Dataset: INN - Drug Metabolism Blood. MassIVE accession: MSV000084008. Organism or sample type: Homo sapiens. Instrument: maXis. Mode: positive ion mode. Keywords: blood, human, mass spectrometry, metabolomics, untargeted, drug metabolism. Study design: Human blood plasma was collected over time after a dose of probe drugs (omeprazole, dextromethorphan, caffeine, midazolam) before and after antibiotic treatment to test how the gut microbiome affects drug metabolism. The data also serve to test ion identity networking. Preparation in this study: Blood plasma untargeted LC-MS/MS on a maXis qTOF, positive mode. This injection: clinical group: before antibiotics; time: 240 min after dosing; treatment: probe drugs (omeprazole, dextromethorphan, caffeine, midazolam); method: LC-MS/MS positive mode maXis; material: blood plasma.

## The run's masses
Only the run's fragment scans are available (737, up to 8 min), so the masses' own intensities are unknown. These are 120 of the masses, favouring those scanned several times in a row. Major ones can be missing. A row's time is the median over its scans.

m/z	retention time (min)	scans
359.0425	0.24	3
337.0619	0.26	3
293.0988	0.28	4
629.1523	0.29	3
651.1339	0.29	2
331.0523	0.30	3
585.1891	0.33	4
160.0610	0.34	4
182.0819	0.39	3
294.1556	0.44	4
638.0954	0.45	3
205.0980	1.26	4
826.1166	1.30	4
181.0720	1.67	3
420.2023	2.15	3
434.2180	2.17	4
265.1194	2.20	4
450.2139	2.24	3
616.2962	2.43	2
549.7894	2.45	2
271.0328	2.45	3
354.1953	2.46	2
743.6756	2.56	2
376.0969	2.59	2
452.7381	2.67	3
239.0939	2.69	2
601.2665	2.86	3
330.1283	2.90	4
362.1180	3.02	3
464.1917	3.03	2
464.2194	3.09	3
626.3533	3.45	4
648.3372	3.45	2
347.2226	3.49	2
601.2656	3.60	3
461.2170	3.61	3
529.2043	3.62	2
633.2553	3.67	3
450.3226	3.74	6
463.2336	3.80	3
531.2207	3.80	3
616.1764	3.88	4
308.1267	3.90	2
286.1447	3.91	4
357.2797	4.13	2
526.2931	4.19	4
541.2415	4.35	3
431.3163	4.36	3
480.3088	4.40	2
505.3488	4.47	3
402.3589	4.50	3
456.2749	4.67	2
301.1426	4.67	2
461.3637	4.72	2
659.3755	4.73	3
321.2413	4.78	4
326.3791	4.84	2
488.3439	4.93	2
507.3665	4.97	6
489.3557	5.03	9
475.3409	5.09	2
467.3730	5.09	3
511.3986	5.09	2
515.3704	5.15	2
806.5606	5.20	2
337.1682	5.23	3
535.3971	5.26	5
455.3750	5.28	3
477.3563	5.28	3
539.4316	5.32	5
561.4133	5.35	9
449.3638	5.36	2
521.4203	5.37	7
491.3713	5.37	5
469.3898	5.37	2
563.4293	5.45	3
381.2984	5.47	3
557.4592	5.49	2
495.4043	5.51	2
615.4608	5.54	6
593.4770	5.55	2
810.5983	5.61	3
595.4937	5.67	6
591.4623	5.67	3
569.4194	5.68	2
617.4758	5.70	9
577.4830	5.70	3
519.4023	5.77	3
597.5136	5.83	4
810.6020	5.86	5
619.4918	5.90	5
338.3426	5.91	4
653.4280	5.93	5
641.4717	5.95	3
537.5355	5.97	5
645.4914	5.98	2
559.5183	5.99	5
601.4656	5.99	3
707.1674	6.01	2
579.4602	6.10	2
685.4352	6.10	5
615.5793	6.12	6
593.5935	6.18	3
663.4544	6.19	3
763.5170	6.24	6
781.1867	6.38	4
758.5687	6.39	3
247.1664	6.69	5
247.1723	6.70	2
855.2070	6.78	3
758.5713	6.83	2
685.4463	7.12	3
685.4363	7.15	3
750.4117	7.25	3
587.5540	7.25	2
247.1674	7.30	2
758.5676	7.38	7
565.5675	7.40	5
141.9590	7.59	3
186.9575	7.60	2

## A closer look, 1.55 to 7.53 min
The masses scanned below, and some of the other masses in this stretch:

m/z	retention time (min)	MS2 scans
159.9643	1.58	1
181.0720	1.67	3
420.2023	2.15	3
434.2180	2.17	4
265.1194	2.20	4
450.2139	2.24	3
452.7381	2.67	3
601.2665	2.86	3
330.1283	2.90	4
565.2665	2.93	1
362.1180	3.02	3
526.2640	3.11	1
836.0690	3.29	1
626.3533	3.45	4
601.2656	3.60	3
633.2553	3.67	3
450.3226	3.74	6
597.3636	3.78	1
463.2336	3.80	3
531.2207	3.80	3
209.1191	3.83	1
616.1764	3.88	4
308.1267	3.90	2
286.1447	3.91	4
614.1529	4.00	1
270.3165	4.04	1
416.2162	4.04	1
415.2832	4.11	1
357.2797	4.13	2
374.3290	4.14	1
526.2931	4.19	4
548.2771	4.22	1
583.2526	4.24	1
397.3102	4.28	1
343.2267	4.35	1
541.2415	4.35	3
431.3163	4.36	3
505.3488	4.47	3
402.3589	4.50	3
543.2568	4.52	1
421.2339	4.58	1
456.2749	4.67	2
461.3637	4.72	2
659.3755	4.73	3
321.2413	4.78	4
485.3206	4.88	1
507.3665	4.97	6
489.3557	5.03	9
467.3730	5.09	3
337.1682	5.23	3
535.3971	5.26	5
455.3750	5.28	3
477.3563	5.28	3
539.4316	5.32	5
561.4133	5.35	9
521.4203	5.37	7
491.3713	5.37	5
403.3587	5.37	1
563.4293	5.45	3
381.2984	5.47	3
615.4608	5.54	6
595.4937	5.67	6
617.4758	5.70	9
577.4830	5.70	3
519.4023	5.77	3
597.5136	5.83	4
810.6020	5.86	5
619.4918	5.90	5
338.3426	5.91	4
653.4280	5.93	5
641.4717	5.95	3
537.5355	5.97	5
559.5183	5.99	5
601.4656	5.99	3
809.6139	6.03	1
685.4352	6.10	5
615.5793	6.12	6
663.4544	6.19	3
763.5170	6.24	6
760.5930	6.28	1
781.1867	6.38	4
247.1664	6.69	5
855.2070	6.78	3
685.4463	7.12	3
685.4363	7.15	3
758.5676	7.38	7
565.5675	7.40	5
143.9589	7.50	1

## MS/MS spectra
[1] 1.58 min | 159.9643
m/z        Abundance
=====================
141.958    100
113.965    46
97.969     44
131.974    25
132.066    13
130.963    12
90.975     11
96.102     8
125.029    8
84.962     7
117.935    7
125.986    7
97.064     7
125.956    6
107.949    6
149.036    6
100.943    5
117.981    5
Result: Reads as inorganic or metal-containing ion. (p = 0.80)

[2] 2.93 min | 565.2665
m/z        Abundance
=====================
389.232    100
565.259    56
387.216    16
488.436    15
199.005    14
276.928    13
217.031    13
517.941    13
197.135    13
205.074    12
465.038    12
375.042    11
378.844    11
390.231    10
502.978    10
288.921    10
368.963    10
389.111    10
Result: Tentative composition C27H42NaO11+. This ion alone may not settle the call. (p = 0.50)

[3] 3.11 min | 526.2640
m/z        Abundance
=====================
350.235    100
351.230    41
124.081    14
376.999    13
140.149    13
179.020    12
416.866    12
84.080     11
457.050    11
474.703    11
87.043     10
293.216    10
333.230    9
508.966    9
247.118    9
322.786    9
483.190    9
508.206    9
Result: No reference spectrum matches. Tentative formulas, best first: C26H40NO10+, score 0.10. Losses from the precursor: C6H8O6 to 350.235. Low-mass fragments fit 87.043 C4H7O2+, 84.080 C5H10N+.

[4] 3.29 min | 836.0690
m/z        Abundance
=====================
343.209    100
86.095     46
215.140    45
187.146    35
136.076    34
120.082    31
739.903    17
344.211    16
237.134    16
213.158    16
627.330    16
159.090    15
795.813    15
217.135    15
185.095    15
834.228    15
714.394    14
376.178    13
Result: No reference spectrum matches. Formula: undetermined. Low-mass fragments fit 86.095 C5H12N+. Often a marker: 86.095 (leucine or isoleucine immonium); isomers are possible.

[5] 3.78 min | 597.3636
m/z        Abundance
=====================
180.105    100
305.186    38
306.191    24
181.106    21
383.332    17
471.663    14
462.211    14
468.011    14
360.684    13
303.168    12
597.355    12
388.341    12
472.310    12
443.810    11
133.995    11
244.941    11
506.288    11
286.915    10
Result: Assigned ions: 506.288 C31H40NO5+, 472.310 C28H42NO5+, 306.191 C14H28NO6+. Tentative composition C33H49N4O6+.

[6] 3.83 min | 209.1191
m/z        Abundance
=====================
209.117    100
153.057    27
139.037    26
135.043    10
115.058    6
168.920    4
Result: Ion formula C12H17O3+; adduct and structure open. A better scan would help confirm this. (p = 0.97)

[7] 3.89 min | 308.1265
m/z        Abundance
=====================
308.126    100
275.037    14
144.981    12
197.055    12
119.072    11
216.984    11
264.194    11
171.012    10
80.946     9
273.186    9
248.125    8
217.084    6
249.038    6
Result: Ion formula C17H19NNaO3+; adduct and structure open. This ion alone may not settle the call.

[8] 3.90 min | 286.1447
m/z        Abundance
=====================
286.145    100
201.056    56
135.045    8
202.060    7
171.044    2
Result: Peaks explained: 201.056 C12H9O3+, 171.044 C11H7O2+, 135.045 C8H7O2+. C17H19NO3, seen as [M+H]+. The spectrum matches Piperine, O=C(C=CC=Cc1ccc2c(c1)OCO2)N1CCCCC1 (MSI level 2). (Alkaloids and derivatives)

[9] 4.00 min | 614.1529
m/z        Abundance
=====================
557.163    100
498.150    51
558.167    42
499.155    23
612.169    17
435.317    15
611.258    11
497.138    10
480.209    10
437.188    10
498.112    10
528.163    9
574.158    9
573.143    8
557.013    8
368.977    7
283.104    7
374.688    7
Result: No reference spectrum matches. Tentative formulas, best first: C22H32NO19+, score 0.11.

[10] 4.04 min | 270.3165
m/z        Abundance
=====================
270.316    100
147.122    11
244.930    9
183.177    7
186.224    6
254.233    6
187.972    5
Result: Tentative composition C18H40N+.

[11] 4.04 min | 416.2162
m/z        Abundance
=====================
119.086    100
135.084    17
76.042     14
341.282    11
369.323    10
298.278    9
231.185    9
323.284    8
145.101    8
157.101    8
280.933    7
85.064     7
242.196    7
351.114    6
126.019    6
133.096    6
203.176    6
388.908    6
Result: Tentative composition C24H31O6+. What was isolated is the M+1 isotope of that ion. (p = 0.69)

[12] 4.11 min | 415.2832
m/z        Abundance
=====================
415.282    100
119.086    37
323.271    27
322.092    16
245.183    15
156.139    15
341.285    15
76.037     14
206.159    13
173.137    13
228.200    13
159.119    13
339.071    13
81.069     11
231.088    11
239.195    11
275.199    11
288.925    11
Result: Tentative composition C24H40NaO4+. A better scan would help confirm this.

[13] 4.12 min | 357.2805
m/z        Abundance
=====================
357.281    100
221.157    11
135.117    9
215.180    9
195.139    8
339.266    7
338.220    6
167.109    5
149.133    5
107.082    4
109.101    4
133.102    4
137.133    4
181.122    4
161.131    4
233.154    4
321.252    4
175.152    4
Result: Tentative composition C24H37O2+. (p = 0.61)

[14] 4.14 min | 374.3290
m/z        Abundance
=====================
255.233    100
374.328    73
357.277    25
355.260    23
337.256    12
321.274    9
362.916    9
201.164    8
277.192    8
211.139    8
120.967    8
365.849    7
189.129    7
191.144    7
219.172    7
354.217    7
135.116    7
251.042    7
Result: Tentative composition C21H44NO4+. A better scan would help confirm this. (p = 0.83).
Structure candidates for C21H44NO4 [M]+, most likely first: bis(2-hydroxyethyl)-methyl-(2-tetradecanoyloxyethyl)azanium, CCCCCCCCCCCCCC(=O)OCC[N+](C)(CCO)CCO (0.36) | something else (0.64)

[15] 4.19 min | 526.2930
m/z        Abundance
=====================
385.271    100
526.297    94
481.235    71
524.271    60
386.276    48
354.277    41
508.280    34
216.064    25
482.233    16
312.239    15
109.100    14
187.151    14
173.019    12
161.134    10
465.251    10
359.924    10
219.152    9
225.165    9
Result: LPE 22:6, C27H44NO7P, [M+H]+; lysophosphatidylethanolamine by its class-specific fragments.

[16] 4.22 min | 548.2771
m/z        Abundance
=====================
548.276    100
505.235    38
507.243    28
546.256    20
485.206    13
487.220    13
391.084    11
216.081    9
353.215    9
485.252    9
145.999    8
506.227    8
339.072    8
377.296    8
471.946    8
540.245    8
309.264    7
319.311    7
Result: Comes out with scan 15, and the two masses fit one molecule, C27H44NO7P, as [M+H]+ there and [M+Na]+ here. That would make the ion C27H44NNaO7P+.

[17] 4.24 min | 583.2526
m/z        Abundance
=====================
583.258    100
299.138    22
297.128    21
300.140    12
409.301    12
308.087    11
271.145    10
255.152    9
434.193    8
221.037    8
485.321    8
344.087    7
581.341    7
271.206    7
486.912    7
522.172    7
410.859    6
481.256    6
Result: Tentative composition C33H35N4O6+. A better scan would help confirm this. (p = 0.67)

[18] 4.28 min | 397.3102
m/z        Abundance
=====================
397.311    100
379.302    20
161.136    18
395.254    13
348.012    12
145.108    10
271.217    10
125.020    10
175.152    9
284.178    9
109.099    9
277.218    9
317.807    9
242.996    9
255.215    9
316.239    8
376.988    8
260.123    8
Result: Assigned product ions: 379.302 C27H39O+, 277.218 C18H29O2+. Tentative composition C27H41O2+.

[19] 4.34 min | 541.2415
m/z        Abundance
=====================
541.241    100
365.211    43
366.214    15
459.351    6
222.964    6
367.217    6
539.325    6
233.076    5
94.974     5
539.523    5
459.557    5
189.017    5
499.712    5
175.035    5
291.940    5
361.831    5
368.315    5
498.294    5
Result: Tentative composition C28H38NaO9+.

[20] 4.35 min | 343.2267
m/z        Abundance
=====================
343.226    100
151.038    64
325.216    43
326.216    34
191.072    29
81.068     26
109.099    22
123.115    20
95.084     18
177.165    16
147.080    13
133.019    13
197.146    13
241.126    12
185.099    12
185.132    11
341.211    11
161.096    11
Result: Assigned product ions: 325.216 C22H29O2+, 191.072 C11H11O3+, 151.038 C8H7O3+, 81.068 C6H9+. Tentative composition C22H31O3+. (p = 0.61).
Structure candidates for C22H30O3 [M+H]+, most likely first: CC(C)=CCCC(C)=CCCC(C)=CCc1cc(C(=O)O)ccc1O (0.04) | COc1ccc2c(c1)OC(C)(CCC=C(C)CCC=C(C)C)CC2=O (0.04) | C=CCC=CCC=CCCCCCCCc1cccc(O)c1C(=O)O (0.03) | something else (0.89)

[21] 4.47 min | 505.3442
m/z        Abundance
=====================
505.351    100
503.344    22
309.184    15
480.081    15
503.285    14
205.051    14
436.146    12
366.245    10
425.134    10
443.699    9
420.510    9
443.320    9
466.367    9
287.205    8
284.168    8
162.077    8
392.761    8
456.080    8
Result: Tentative composition C28H50NaO6+. A better scan would help confirm this.

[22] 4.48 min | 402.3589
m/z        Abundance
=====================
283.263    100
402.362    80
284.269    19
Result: Tentative composition C23H48NO4+. A better scan would help confirm this. (p = 0.74).
Structure candidates for C23H48NO4 [M]+, most likely first: 2-hexadecanoyloxyethyl-bis(2-hydroxyethyl)-methylazanium, CCCCCCCCCCCCCCCC(=O)OCC[N+](C)(CCO)CCO (0.21) | something else (0.79)

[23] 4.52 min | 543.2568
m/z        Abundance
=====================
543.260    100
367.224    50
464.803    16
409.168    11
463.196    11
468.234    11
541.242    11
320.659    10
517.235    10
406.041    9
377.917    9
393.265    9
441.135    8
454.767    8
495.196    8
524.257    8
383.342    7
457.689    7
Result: Tentative composition C28H40NaO9+.

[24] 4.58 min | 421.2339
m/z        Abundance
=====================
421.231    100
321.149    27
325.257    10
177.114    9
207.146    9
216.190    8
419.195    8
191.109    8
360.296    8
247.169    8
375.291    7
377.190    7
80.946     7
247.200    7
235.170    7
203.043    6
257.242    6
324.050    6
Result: Ion formula C18H39NaO7P+; adduct and structure open. A better scan would help confirm this.

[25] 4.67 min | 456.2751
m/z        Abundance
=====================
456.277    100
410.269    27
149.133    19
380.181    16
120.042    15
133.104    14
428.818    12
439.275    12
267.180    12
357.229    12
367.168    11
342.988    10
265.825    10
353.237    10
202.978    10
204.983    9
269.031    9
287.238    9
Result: Assigned ions: 410.269 C26H36NO3+, 149.133 C11H17+. Tentative composition C27H38NO5+.

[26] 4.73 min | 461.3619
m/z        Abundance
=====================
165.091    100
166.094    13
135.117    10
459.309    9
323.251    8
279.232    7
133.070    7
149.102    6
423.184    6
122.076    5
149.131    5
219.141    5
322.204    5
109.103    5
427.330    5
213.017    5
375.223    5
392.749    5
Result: Fragment formulas: 279.232 C18H31O2+, 165.091 C10H13O2+, 135.117 C10H15+, 109.103 C8H13+. Tentatively 13'-carboxy-alpha-tocopherol, Cc1c(C)c2c(c(C)c1O)CCC(C)(CCCC(C)CCCC(C)CCCC(C)C(=O)O)O2 or a related isomer (C29H48O4, [M+H]+). (p = 0.62) Likely class: Prenol lipids.

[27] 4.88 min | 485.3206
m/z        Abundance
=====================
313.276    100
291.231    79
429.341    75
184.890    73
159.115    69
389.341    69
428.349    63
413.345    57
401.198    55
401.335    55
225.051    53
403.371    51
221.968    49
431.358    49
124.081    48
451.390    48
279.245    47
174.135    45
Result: Tentative composition C28H46NaO5+. This ion alone may not settle the call.

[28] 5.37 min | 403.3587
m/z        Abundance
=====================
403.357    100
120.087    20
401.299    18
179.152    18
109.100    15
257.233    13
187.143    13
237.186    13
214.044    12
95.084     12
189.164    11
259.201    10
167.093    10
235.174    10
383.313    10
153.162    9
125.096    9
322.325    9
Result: Tentative composition C27H47O2+. May be an in-source fragment.

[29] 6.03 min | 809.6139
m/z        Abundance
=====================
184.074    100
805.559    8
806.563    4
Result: Tentative composition C46H86N2O7P+. This ion alone may not settle the call. (p = 0.74)

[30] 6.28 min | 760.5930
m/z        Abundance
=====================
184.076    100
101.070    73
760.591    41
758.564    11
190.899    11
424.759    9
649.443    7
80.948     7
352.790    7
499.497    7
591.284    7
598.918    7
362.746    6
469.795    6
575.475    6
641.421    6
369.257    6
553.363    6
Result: C42H83NO8P+; most likely C42H82NO8P as [M+H]+. No structure assigned. (p = 0.79) Likely class: Glycerophospholipids. A better scan would help confirm this.

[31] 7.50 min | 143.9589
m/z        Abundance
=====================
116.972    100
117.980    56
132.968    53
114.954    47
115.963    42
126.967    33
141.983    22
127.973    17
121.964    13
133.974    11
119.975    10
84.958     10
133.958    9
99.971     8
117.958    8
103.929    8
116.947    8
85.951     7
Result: Reads as inorganic or metal-containing ion. (p = 0.80)

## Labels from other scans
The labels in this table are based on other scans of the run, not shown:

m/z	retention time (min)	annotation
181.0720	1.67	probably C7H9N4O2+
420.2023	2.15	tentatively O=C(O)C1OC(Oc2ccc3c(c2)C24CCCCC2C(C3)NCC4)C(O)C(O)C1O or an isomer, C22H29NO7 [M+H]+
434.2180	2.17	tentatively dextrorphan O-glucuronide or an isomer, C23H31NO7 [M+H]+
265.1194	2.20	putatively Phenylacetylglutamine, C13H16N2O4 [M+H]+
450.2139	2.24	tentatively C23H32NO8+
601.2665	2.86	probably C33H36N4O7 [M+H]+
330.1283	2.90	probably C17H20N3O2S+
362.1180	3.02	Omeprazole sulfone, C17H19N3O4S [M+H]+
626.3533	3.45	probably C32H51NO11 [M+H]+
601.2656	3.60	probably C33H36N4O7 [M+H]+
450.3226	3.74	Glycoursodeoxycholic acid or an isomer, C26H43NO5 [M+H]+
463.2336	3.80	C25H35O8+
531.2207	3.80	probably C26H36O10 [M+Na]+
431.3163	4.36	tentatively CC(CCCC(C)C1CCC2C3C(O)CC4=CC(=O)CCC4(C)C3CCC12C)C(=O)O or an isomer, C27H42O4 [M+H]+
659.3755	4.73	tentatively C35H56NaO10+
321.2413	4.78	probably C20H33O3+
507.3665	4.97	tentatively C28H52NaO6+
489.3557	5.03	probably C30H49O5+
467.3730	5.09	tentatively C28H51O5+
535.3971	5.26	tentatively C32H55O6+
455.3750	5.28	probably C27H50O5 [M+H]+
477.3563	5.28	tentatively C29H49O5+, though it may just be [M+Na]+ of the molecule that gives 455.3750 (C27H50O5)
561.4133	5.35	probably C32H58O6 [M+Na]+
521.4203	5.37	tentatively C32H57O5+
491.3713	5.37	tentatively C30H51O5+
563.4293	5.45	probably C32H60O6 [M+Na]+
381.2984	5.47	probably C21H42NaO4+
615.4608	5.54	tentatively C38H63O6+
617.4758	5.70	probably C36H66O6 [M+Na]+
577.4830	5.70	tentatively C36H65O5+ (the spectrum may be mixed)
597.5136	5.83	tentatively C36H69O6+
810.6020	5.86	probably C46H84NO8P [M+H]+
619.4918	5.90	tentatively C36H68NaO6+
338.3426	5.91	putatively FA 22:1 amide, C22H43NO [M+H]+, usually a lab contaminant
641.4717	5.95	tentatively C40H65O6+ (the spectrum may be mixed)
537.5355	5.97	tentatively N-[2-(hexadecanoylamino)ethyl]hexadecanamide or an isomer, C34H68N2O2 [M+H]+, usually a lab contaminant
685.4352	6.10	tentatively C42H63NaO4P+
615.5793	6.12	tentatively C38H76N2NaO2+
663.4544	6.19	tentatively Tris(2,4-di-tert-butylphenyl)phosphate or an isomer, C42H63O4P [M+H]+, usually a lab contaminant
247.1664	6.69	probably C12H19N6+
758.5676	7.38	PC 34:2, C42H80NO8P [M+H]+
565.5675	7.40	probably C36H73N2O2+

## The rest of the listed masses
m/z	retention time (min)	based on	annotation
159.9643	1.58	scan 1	probably an inorganic or metal-containing ion
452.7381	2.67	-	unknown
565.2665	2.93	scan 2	tentatively C27H42NaO11+
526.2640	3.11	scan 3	unknown
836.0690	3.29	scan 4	unknown
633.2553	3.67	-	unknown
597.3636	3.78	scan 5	tentatively C33H49N4O6+
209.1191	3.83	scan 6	probably C12H17O3+
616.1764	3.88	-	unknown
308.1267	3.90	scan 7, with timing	probably [M+Na]+ of the molecule that gives 286.1447 (putatively Piperine)
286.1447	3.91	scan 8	putatively Piperine, C17H19NO3 [M+H]+
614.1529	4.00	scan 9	unknown
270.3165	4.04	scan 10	tentatively C18H40N+
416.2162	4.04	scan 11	perhaps an isotope peak of C24H31O6+
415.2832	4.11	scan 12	tentatively C24H40NaO4+
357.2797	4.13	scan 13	tentatively C24H37O2+
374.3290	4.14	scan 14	tentatively C21H44NO4+
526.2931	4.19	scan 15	LPE 22:6, C27H44NO7P [M+H]+
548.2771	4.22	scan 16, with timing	probably [M+Na]+ of the molecule that gives 526.2931 (LPE 22:6)
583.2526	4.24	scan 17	tentatively C33H35N4O6+
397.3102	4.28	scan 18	tentatively C27H41O2+
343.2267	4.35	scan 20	tentatively C22H31O3+
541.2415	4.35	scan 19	tentatively C28H38NaO9+
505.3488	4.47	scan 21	tentatively C28H50NaO6+
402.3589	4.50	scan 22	tentatively C23H48NO4+
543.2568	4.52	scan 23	tentatively C28H40NaO9+
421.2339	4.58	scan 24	probably C18H39NaO7P+
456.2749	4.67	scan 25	tentatively C27H38NO5+
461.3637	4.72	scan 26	tentatively 13'-carboxy-alpha-tocopherol or an isomer, C29H48O4 [M+H]+
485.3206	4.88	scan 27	tentatively C28H46NaO5+
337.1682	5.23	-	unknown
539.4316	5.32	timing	probably [M+H]+ of the molecule that gives 561.4133 (C32H58O6)
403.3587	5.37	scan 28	tentatively C27H47O2+
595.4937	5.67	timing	probably [M+H]+ of the molecule that gives 617.4758 (C36H66O6)
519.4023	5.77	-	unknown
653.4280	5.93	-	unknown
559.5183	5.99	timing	probably [M+Na]+ of the molecule that gives 537.5355 (tentatively N-[2-(hexadecanoylamino)ethyl]hexadecanamide or an isomer), usually a lab contaminant
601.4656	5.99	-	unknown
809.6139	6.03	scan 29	tentatively C46H86N2O7P+
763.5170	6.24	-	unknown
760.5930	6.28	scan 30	probably C42H82NO8P [M+H]+
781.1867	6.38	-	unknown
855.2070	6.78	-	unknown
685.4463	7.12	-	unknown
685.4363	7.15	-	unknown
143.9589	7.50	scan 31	probably an inorganic or metal-containing ion

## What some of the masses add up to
- At 3.91 min, 2 masses probably come from one molecule, putatively Piperine (C17H19NO3): 286.1447 [M+H]+ and 308.1267 [M+Na]+.
- At 4.19 min, 2 masses probably come from one molecule, LPE 22:6 (C27H44NO7P): 526.2931 [M+H]+ and 548.2771 [M+Na]+.
- At 5.35 min, 2 masses probably come from one molecule, C32H58O6: 561.4133 [M+Na]+ and 539.4316 [M+H]+.
- At 5.70 min, 2 masses probably come from one molecule, C36H66O6: 617.4758 [M+Na]+ and 595.4937 [M+H]+.
- At 5.97 min, 2 masses probably come from one molecule, tentatively N-[2-(hexadecanoylamino)ethyl]hexadecanamide or an isomer (C34H68N2O2), usually a lab contaminant: 537.5355 [M+H]+ and 559.5183 [M+Na]+.